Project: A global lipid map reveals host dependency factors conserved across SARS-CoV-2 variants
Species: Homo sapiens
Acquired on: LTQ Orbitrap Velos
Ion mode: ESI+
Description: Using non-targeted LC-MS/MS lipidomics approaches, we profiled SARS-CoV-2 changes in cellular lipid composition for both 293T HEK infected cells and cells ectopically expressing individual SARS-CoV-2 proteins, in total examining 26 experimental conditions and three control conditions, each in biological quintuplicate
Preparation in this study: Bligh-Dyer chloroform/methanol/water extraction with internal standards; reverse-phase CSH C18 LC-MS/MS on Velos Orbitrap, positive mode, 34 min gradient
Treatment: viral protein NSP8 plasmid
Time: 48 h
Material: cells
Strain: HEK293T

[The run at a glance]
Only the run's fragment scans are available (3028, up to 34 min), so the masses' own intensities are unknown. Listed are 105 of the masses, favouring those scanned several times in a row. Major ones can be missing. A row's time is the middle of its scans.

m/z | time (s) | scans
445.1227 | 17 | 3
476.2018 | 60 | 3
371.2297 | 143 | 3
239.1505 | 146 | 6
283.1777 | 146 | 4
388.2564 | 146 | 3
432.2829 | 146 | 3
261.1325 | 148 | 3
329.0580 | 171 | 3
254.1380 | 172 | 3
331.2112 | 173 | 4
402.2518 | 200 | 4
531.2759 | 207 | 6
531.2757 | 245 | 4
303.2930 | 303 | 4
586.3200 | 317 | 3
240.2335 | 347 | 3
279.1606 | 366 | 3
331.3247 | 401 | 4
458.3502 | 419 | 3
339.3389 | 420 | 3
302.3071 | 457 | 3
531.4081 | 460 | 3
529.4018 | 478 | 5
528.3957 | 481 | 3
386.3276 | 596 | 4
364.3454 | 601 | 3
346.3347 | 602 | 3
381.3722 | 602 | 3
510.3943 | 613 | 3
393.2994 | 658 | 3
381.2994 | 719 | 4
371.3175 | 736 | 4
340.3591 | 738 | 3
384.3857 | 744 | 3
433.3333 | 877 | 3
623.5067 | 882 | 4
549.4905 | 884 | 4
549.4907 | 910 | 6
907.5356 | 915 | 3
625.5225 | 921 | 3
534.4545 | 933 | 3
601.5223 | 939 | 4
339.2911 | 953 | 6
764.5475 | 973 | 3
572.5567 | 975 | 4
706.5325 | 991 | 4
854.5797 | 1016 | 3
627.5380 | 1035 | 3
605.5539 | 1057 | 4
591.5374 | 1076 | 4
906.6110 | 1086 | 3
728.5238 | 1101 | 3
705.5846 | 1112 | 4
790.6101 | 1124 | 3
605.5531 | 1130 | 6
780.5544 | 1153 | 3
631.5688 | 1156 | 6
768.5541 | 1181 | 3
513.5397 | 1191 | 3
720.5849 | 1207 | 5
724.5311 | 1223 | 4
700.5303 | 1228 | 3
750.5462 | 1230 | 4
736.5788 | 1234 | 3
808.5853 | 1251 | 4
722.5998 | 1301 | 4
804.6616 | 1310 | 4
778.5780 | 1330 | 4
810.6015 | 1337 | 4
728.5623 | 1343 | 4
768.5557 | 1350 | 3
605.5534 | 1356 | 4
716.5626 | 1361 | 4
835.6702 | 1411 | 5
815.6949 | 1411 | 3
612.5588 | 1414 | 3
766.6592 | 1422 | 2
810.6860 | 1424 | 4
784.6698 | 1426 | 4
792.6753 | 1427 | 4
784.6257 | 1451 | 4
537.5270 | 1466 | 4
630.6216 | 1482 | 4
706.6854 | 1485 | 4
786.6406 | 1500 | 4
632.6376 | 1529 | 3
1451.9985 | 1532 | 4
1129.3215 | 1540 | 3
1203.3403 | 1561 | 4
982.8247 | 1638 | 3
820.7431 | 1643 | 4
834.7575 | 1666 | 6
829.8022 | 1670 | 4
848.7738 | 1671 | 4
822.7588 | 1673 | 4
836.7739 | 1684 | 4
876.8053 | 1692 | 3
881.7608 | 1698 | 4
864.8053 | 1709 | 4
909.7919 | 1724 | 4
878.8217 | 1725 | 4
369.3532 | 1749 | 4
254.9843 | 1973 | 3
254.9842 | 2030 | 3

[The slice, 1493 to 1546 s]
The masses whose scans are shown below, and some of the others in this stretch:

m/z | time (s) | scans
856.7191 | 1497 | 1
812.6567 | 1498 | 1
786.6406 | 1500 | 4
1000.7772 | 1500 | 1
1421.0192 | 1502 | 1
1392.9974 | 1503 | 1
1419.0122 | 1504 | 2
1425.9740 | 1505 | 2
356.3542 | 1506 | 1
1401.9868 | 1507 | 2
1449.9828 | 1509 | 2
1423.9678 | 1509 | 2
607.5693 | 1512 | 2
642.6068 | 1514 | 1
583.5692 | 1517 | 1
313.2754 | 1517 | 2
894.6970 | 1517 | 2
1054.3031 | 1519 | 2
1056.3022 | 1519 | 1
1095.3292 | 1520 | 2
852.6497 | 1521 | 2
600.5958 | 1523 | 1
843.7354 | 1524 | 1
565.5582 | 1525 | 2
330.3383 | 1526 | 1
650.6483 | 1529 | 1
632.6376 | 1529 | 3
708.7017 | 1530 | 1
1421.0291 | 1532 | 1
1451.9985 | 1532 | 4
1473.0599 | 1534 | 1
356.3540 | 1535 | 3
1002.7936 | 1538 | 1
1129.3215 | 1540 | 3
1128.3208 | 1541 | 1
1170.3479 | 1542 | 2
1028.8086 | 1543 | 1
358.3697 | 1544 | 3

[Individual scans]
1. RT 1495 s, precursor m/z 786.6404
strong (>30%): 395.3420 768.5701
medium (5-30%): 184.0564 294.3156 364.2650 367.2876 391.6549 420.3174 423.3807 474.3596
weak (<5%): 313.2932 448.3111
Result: Ion formula probably C45H89NO7P+. Class: Glycerophospholipids.
Annotated peaks: 364.2650 = C25H34NO+; 367.2876 = C22H39O4+

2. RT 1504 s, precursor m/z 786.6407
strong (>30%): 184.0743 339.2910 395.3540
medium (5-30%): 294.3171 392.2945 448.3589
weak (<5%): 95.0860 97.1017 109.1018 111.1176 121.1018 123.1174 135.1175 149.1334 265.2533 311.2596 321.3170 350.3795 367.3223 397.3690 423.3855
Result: Tentatively the lipid PE O-40:2 (C45H88NO7P, [M+H]+).
Annotated peaks: 95.0860 = C7H11+; 97.1017 = C7H13+; 135.1175 = C10H15+; 184.0743 = C5H15NO4P+; 294.3171 = C20H40N+; 311.2596 = C19H35O3+; 339.2910 = C21H39O3+; 350.3795 = C24H48N+; 367.3223 = C23H43O3+; 392.2945 = C20H43NO4P+; 395.3540 = C25H47O3+; 423.3855 = C27H51O3+; 448.3589 = C24H51NO4P+

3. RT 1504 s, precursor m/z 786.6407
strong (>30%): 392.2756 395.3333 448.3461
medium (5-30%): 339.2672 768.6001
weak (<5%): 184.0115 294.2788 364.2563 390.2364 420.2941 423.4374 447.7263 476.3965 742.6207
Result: Ion formula probably C45H89NO7P+. A better scan would help confirm this.

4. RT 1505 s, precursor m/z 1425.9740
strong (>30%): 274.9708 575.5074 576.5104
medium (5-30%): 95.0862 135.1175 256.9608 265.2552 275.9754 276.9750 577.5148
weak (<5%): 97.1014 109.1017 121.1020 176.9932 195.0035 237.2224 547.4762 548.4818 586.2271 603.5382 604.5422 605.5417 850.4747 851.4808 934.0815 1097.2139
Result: Ion formula probably C77H142NaO17P2+. What was isolated is the M+2 isotope of that ion.

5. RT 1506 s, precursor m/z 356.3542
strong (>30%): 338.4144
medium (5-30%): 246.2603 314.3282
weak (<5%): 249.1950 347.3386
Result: Ion formula C22H46NO2+; adduct and structure open. A better scan would help confirm this. Some main peaks are unassigned, so the spectrum may be mixed.

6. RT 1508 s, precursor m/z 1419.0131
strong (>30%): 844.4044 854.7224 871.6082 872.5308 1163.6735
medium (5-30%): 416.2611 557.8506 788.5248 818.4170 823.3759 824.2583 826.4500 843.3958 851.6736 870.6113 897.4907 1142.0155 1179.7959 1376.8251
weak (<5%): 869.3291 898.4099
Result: Ion formula probably C77H146NO17P2+. Some main peaks are unassigned, so the spectrum may be mixed.

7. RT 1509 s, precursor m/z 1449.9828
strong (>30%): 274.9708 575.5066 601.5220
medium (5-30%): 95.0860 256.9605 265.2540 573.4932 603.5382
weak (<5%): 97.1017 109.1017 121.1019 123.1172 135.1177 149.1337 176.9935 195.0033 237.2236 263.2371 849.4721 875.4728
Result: Ion formula probably C79H144NaO17P2+.
Annotated peaks: 95.0860 = C7H11+; 256.9605 = C3H8NaO8P2+; 265.2540 = C18H33O+; 274.9708 = C3H10NaO9P2+

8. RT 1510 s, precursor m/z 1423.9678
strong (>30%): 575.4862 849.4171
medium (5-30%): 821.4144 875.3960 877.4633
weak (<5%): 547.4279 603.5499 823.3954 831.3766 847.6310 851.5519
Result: Ion formula probably C77H142NaO17P2+. A better scan would help confirm this. Some main peaks are unassigned, so the spectrum may be mixed.

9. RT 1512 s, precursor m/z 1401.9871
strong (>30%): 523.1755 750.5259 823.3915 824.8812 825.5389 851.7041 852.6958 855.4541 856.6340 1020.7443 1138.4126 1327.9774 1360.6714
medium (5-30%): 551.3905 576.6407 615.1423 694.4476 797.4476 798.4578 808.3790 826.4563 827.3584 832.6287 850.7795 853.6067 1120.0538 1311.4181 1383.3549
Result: Ion formula probably C77H143O17P2+. Another ion of the same compound would help confirm this. Some main peaks are unassigned, so the spectrum may be mixed.

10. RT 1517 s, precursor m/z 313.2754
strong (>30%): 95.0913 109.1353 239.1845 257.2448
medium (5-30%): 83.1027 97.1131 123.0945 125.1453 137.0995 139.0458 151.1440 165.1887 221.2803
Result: Ion formula C19H37O3+; adduct and structure open. A better scan would help confirm this. Some main peaks are unassigned, so the spectrum may be mixed.

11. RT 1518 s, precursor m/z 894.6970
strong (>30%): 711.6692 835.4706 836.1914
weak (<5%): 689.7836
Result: Ion formula probably C50H98NNaO8P+. Another ion of the same compound would help confirm this. Some main peaks are unassigned, so the spectrum may be mixed.

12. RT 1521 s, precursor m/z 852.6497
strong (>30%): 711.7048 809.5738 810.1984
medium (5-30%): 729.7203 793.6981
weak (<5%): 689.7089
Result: Ion formula C47H92NNaO8P+; adduct and structure open. A better scan would help confirm this. Some main peaks are unassigned, so the spectrum may be mixed.

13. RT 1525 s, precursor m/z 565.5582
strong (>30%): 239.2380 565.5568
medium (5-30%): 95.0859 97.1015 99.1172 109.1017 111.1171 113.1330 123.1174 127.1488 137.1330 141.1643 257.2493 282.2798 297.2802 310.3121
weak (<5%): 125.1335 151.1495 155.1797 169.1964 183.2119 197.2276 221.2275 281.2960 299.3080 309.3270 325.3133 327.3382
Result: Ion formula probably C37H73O3+. Another ion of the same compound would help confirm this.
Annotated peaks: 95.0859 = C7H11+; 97.1015 = C7H13+; 99.1172 = C7H15+; 109.1017 = C8H13+; 111.1171 = C8H15+; 113.1330 = C8H17+; 123.1174 = C9H15+; 125.1335 = C9H17+; 127.1488 = C9H19+; 137.1330 = C10H17+; 141.1643 = C10H21+; 151.1495 = C11H19+; 155.1797 = C11H23+; 169.1964 = C12H25+; 183.2119 = C13H27+; 197.2276 = C14H29+; 221.2275 = C16H29+; 239.2380 = C16H31O+; 257.2493 = C16H33O2+; 297.2802 = C19H37O2+; 565.5568 = C37H73O3+ precursor

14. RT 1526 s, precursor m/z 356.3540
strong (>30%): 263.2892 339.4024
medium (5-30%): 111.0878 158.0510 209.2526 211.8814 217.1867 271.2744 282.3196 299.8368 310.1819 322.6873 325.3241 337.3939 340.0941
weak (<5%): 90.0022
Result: Ion formula C22H46NO2+; adduct and structure open. Some main peaks are unassigned, so the spectrum may be mixed.

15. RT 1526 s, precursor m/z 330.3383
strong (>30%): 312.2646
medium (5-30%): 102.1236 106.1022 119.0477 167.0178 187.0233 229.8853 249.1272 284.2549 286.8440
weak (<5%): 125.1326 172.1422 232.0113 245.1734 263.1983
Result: Ion formula probably C20H44NO2+. Some main peaks are unassigned, so the spectrum may be mixed.

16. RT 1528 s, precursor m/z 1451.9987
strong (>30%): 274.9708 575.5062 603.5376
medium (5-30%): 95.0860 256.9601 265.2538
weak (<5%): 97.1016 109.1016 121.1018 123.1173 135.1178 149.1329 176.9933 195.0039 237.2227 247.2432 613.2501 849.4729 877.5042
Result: C79H146NaO17P2+; most likely C79H146O17P2 as [M+Na]+. No structure assigned. Class: Glycerophospholipids.
Annotated peaks: 95.0860 = C7H11+; 256.9601 = C3H8NaO8P2+; 265.2538 = C18H33O+; 274.9708 = C3H10NaO9P2+

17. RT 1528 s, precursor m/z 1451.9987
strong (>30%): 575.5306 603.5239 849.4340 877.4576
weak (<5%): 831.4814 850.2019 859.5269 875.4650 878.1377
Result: Ion formula probably C79H146NaO17P2+. A better scan would help confirm this. Some main peaks are unassigned, so the spectrum may be mixed.

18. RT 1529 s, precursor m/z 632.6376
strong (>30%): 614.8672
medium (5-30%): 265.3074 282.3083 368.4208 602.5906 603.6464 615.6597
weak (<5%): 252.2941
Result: Ion formula C42H82NO2+; adduct and structure open. A better scan would help confirm this. Some main peaks are unassigned, so the spectrum may be mixed.

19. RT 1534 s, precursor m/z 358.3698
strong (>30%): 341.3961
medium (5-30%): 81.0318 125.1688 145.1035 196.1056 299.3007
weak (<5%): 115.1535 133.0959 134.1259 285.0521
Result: Ion formula probably C22H48NO2+.

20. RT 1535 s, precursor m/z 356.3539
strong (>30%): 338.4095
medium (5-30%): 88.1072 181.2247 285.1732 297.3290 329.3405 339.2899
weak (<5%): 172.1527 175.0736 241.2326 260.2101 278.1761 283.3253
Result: Ion formula C22H46NO2+; adduct and structure open. Some main peaks are unassigned, so the spectrum may be mixed.

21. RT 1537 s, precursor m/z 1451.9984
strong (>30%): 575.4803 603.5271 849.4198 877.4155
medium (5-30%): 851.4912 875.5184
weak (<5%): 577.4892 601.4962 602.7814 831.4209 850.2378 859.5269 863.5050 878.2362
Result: Ion formula probably C79H146NaO17P2+. A better scan would help confirm this. Some main peaks are unassigned, so the spectrum may be mixed.

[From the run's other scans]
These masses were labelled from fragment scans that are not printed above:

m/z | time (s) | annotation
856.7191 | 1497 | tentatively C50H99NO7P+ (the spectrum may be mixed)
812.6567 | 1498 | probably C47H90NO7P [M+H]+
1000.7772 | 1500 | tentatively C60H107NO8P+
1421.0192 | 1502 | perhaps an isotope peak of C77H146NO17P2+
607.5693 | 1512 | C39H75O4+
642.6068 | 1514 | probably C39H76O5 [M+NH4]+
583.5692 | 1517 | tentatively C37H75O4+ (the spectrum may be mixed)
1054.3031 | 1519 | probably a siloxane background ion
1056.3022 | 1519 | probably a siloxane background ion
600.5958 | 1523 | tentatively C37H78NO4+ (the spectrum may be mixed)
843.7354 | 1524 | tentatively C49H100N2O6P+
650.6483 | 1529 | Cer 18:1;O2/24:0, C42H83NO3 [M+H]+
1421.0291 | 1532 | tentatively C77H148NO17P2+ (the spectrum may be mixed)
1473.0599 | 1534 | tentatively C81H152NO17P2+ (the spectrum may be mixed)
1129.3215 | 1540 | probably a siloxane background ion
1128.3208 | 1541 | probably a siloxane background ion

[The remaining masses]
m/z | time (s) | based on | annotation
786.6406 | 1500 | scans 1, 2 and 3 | tentatively PE O-40:2, C45H88NO7P [M+H]+
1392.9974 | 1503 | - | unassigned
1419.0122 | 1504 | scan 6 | tentatively C77H146NO17P2+ (the spectrum may be mixed)
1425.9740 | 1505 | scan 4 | perhaps an isotope peak of C77H142NaO17P2+
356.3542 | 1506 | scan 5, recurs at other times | probably C22H46NO2+ (the spectrum may be mixed) (perhaps background, or a peak's tail)
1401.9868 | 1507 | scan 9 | tentatively C77H143O17P2+ (the spectrum may be mixed)
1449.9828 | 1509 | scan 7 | tentatively C79H144NaO17P2+
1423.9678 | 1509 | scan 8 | tentatively C77H142NaO17P2+ (the spectrum may be mixed)
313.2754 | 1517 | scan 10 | probably C19H37O3+ (the spectrum may be mixed)
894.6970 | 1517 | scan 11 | tentatively C50H98NNaO8P+ (the spectrum may be mixed)
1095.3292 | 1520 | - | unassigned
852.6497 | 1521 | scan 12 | probably C47H92NNaO8P+ (the spectrum may be mixed)
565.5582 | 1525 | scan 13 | tentatively C37H73O3+
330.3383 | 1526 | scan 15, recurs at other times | tentatively C20H44NO2+ (the spectrum may be mixed) (perhaps background, or a peak's tail)
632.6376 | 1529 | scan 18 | probably C42H82NO2+ (the spectrum may be mixed)
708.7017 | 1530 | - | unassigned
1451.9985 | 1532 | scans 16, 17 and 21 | probably C79H146O17P2 [M+Na]+
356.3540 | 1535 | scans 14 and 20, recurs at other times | probably C22H46NO2+ (the spectrum may be mixed) (perhaps background, or a peak's tail)
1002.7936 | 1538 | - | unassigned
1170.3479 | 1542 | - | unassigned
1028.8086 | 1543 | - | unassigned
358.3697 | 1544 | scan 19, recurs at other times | tentatively C22H48NO2+ (perhaps background, or a peak's tail)